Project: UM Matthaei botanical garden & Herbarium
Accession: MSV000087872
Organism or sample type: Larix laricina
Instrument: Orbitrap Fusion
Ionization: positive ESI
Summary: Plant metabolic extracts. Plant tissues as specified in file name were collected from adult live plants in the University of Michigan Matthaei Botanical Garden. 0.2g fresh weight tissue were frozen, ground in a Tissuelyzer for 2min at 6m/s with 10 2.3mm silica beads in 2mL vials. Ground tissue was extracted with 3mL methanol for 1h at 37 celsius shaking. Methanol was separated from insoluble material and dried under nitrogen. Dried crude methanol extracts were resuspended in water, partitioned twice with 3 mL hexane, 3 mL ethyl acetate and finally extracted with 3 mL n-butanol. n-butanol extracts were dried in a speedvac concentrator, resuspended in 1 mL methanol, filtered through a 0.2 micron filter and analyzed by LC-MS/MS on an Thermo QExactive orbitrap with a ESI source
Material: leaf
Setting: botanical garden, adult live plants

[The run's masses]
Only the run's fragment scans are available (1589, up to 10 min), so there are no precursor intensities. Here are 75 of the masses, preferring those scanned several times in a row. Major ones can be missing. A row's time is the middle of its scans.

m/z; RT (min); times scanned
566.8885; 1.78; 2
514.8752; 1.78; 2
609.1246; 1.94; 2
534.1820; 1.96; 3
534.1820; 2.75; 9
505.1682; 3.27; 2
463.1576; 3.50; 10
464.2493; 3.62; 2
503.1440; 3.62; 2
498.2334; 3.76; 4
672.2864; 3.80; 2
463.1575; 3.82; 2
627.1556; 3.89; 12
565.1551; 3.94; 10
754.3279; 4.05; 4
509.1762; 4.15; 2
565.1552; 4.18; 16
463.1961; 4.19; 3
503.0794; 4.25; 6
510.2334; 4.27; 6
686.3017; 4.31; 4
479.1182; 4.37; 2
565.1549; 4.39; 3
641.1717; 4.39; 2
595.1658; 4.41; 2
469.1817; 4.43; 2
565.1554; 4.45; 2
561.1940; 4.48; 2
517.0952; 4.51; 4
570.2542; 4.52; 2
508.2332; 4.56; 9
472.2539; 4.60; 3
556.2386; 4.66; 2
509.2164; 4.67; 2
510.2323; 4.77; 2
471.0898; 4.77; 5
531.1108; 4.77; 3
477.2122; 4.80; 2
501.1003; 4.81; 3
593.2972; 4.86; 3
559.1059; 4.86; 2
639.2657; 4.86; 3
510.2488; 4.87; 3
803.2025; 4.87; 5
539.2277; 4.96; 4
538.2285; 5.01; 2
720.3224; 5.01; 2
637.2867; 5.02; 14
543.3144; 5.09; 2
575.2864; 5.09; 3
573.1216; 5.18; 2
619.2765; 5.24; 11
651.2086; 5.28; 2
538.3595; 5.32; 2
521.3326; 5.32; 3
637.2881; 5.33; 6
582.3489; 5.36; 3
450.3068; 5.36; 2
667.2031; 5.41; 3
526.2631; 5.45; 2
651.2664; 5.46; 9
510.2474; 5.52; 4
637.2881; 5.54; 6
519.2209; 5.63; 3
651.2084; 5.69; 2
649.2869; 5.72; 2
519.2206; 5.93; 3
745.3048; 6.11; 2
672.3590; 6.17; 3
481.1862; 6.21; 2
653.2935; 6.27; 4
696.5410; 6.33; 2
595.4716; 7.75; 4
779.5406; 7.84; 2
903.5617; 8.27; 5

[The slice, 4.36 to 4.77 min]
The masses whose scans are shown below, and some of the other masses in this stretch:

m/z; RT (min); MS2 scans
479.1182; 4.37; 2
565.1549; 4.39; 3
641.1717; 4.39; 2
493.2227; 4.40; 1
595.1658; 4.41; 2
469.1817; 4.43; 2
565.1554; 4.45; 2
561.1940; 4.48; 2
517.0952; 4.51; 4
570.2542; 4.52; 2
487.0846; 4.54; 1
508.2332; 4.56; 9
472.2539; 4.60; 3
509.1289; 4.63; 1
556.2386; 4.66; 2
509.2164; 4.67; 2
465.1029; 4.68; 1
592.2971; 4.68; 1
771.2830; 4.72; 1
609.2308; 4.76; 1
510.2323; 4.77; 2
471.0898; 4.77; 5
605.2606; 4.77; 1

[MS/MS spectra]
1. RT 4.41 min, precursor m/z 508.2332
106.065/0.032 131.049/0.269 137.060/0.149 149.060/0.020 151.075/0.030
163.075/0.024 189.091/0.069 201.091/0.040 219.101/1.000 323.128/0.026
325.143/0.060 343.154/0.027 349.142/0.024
Ion formula C29H34NO7+; adduct and structure open.
Fragment ions: 131.049 C9H7O+; 137.060 C8H9O2+; 189.091 C12H13O2+; 201.091 C13H13O2+; 219.101 C13H15O3+; 325.143 C20H21O4+ (C9H13NO3 lost)

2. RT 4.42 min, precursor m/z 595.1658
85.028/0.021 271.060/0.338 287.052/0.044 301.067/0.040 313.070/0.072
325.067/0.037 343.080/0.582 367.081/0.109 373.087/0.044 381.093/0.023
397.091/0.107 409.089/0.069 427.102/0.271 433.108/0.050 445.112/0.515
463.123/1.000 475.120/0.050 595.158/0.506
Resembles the [M+H]+ spectrum of Polygalaxanthone XI (COc1cc2c(=O)c3c(O)c(C4OC(CO)C(O)C(O)C4OC4OCC(O)(CO)C4O)c(O)cc3oc2cc1O, m/z 569.1501); the precursor differs by +C2H2. Formula C27H30O15, [M+H]+. The formula is firmer than the structure.
Fragment ions: 85.028 C4H5O2+; 271.060 C15H11O5+; 313.070 C17H13O6+; 343.080 C18H15O7+; 367.081 C20H15O7+; 397.091 C21H17O8+ (C6H14O7 lost); 427.102 C22H19O9+ (C5H12O6 lost); 445.112 C22H21O10+ (C5H10O5 lost); 463.123 C22H23O11+ (C5H8O4 lost)

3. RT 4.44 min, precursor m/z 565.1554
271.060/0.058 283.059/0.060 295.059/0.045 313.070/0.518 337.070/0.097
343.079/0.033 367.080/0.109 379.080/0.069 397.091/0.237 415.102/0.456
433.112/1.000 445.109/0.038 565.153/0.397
C26H29O14+; most likely C26H28O14 as [M+H]+. No structure assigned.
Candidates for C26H28O14 [M+H]+, with the chance of each: O=c1cc(-c2ccc(O)cc2)oc2c(C3OC(CO)C(O)C(O)C3OC3OCC(O)C(O)C3O)c(O)cc(O)c12 (34%); Isovitexin 2''-O-arabinoside, O=c1cc(-c2ccc(O)cc2)oc2cc(O)c(C3OC(CO)C(O)C(O)C3OC3OCC(O)C(O)C3O)c(O)c12 (13%); other (53%)
Fragment ions: 271.060 C15H11O5+; 283.059 C16H11O5+; 295.059 C17H11O5+; 313.070 C17H13O6+; 337.070 C19H13O6+; 367.080 C20H15O7+ (C6H14O7 lost); 397.091 C21H17O8+ (C5H12O6 lost); 415.102 C21H19O9+ (C5H10O5 lost); 433.112 C21H21O10+ (C5H8O4 lost); 565.153 precursor

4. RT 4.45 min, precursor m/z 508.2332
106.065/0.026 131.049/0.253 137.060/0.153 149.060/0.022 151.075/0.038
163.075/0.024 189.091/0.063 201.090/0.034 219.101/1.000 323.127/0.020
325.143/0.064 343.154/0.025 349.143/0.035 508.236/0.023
Ion formula C29H34NO7+; adduct and structure open.
Fragment ions: 131.049 C9H7O+; 137.060 C8H9O2+; 189.091 C12H13O2+; 219.101 C13H15O3+; 325.143 C20H21O4+ (C9H13NO3 lost); 508.236 precursor

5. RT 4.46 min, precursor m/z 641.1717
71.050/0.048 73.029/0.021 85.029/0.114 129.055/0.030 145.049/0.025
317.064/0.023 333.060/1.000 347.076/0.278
Tentatively COc1cc2oc(-c3ccc(O)c(O)c3)c(OC3OC(COC4OC(C)C(O)C(O)C4O)C(O)C(O)C3O)c(=O)c2c(O)c1O or a related isomer (C28H32O17, [M+H]+). Likely class: Flavonoids.
Fragment ions: 71.050 C4H7O+; 85.029 C4H5O2+; 333.060 C16H13O8+; 347.076 C17H15O8+

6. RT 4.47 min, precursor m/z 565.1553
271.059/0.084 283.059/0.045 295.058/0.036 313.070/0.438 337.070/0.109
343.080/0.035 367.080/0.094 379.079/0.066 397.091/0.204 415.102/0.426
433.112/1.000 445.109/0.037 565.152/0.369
C26H29O14+; most likely C26H28O14 as [M+H]+. No structure assigned.
Candidates for C26H28O14 [M+H]+, with the chance of each: O=c1cc(-c2ccc(O)cc2)oc2c(C3OC(CO)C(O)C(O)C3OC3OCC(O)C(O)C3O)c(O)cc(O)c12 (34%); Isovitexin 2''-O-arabinoside, O=c1cc(-c2ccc(O)cc2)oc2cc(O)c(C3OC(CO)C(O)C(O)C3OC3OCC(O)C(O)C3O)c(O)c12 (13%); other (53%)
Fragment ions: 271.059 C15H11O5+; 313.070 C17H13O6+; 337.070 C19H13O6+; 367.080 C20H15O7+ (C6H14O7 lost); 397.091 C21H17O8+ (C5H12O6 lost); 415.102 C21H19O9+ (C5H10O5 lost); 433.112 C21H21O10+ (C5H8O4 lost); 565.152 precursor

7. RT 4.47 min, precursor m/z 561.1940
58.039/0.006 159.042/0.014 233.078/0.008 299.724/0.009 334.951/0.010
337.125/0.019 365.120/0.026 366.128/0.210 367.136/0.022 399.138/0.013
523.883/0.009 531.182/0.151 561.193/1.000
C26H34NaO12+; most likely C26H34O12 as [M+Na]+. No structure assigned.
Candidates for C26H34O12 [M+Na]+, with the chance of each: COc1cc(C(=O)C(CO)Oc2ccc(CCCOC3OC(CO)C(O)C(O)C3O)cc2OC)ccc1O (in silico) (14%); other (86%)
Fragment ions: 159.042 C8H8NaO2+; 337.125 C15H22NaO7+; 365.120 C16H22NaO8+ (C10H12O4 lost); 366.128 C16H23NaO8+•; 367.136 C16H24NaO8+ (C10H10O4 lost); 531.182 C25H32NaO11+ (CH2O lost); 561.193 precursor

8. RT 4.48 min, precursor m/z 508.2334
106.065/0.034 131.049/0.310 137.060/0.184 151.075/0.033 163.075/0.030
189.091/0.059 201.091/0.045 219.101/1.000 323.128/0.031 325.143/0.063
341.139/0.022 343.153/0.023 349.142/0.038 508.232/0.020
Ion formula C29H34NO7+; adduct and structure open.
Fragment ions: 131.049 C9H7O+; 137.060 C8H9O2+; 189.091 C12H13O2+; 201.091 C13H13O2+; 219.101 C13H15O3+; 325.143 C20H21O4+ (C9H13NO3 lost); 508.232 precursor

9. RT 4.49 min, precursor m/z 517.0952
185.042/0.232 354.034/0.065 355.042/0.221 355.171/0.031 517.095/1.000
Tentatively Laricitrin 3-O-glucoside, COc1cc(-c2oc3cc(O)cc(O)c3c(=O)c2OC2OC(CO)C(O)C(O)C2O)cc(O)c1O or a related isomer (C22H22O13, [M+Na]+). Likely class: Flavonoids.
Candidates for C22H22O13 [M+Na]+, with the chance of each: Laricitrin 3-O-glucoside, COc1cc(-c2oc3cc(O)cc(O)c3c(=O)c2OC2OC(CO)C(O)C(O)C2O)cc(O)c1O (10%); COc1c(O)cc2oc(-c3ccc(O)c(O)c3)c(OC3OC(CO)C(O)C(O)C3O)c(=O)c2c1O (3%); other (87%)
Fragment ions: 185.042 C6H10NaO5+; 354.034 C16H11NaO8+•; 355.042 C16H12NaO8+ (C6H10O5 lost); 517.095 precursor

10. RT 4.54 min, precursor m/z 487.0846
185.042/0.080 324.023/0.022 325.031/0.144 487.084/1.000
Tentatively Hyperoside, O=c1c(OC2OC(CO)C(O)C(O)C2O)c(-c2ccc(O)c(O)c2)oc2cc(O)cc(O)c12 or a related isomer (C21H20O12, [M+Na]+). Likely class: Flavonoids.
Fragment ions: 185.042 C6H10NaO5+; 324.023 C15H9NaO7+•; 325.031 C15H10NaO7+ (C6H10O5 lost); 487.084 precursor

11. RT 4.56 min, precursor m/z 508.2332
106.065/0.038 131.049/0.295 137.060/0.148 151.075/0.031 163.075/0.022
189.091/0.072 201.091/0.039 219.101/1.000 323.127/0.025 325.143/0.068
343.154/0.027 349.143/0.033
Ion formula C29H34NO7+; adduct and structure open.
Fragment ions: 131.049 C9H7O+; 137.060 C8H9O2+; 189.091 C12H13O2+; 219.101 C13H15O3+; 325.143 C20H21O4+ (C9H13NO3 lost)

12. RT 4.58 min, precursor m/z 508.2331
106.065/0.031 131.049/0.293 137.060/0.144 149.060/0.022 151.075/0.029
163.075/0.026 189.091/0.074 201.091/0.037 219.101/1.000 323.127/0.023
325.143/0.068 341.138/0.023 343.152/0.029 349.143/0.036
Ion formula C29H34NO7+; adduct and structure open.
Fragment ions: 131.049 C9H7O+; 137.060 C8H9O2+; 189.091 C12H13O2+; 219.101 C13H15O3+; 325.143 C20H21O4+ (C9H13NO3 lost)

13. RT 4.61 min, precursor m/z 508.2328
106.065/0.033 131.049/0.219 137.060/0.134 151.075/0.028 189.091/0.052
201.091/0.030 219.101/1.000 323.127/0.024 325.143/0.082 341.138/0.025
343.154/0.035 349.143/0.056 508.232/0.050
Ion formula C29H34NO7+; adduct and structure open.
Fragment ions: 131.049 C9H7O+; 137.060 C8H9O2+; 189.091 C12H13O2+; 219.101 C13H15O3+; 325.143 C20H21O4+ (C9H13NO3 lost); 349.143 C22H21O4+ (C7H13NO3 lost); 508.232 precursor

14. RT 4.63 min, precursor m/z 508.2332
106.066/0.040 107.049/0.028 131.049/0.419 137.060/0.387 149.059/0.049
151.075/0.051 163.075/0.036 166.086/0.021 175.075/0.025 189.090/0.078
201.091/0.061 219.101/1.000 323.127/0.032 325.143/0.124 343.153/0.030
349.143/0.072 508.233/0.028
Ion formula C29H34NO7+; adduct and structure open.
Fragment ions: 106.066 C7H8N+; 131.049 C9H7O+; 137.060 C8H9O2+; 149.059 C9H9O2+; 151.075 C9H11O2+; 189.090 C12H13O2+; 201.091 C13H13O2+; 219.101 C13H15O3+; 325.143 C20H21O4+ (C9H13NO3 lost); 349.143 C22H21O4+ (C7H13NO3 lost); 508.233 precursor

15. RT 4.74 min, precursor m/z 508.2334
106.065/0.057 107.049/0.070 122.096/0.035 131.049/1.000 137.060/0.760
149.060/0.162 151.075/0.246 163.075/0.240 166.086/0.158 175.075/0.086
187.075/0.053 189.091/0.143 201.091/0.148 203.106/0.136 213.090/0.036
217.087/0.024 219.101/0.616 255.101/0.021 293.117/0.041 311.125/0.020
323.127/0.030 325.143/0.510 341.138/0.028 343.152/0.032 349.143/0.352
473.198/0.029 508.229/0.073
Ion formula C29H34NO7+; adduct and structure open.
Fragment ions: 106.065 C7H8N+; 107.049 C7H7O+; 131.049 C9H7O+; 137.060 C8H9O2+; 149.060 C9H9O2+; 151.075 C9H11O2+; 163.075 C10H11O2+; 166.086 C9H12NO2+; 175.075 C11H11O2+; 187.075 C12H11O2+; 189.091 C12H13O2+; 201.091 C13H13O2+; 203.106 C13H15O2+; 219.101 C13H15O3+; 293.117 C19H17O3+; 325.143 C20H21O4+ (C9H13NO3 lost); 349.143 C22H21O4+ (C7H13NO3 lost); 508.229 precursor

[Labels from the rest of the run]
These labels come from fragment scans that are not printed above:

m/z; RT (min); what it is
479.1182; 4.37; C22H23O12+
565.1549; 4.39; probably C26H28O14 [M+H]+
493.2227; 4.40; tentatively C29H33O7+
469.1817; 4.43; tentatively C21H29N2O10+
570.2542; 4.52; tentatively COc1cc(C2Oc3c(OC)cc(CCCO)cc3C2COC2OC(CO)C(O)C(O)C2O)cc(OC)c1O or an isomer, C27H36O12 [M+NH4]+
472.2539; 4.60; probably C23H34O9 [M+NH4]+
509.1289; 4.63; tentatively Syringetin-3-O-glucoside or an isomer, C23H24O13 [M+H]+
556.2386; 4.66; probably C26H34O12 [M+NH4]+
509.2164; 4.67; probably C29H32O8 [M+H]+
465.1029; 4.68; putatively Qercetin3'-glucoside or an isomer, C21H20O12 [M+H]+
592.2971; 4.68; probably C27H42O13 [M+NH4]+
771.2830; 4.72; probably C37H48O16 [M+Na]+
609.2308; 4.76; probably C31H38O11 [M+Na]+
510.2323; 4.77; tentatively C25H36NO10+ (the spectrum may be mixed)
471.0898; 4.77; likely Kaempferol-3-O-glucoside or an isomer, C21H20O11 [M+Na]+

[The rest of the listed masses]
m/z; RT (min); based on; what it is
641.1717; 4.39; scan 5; tentatively COc1cc2oc(-c3ccc(O)c(O)c3)c(OC3OC(COC4OC(C)C(O)C(O)C4O)C(O)C(O)C3O)c(=O)c2c(O)c1O or an isomer, C28H32O17 [M+H]+
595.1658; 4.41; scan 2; probably C27H30O15 [M+H]+
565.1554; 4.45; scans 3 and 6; probably C26H28O14 [M+H]+
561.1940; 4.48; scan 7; probably C26H34O12 [M+Na]+
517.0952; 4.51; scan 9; tentatively Laricitrin 3-O-glucoside or an isomer, C22H22O13 [M+Na]+
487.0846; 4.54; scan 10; tentatively Hyperoside or an isomer, C21H20O12 [M+Na]+
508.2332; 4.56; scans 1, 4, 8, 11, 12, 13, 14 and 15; C29H34NO7+
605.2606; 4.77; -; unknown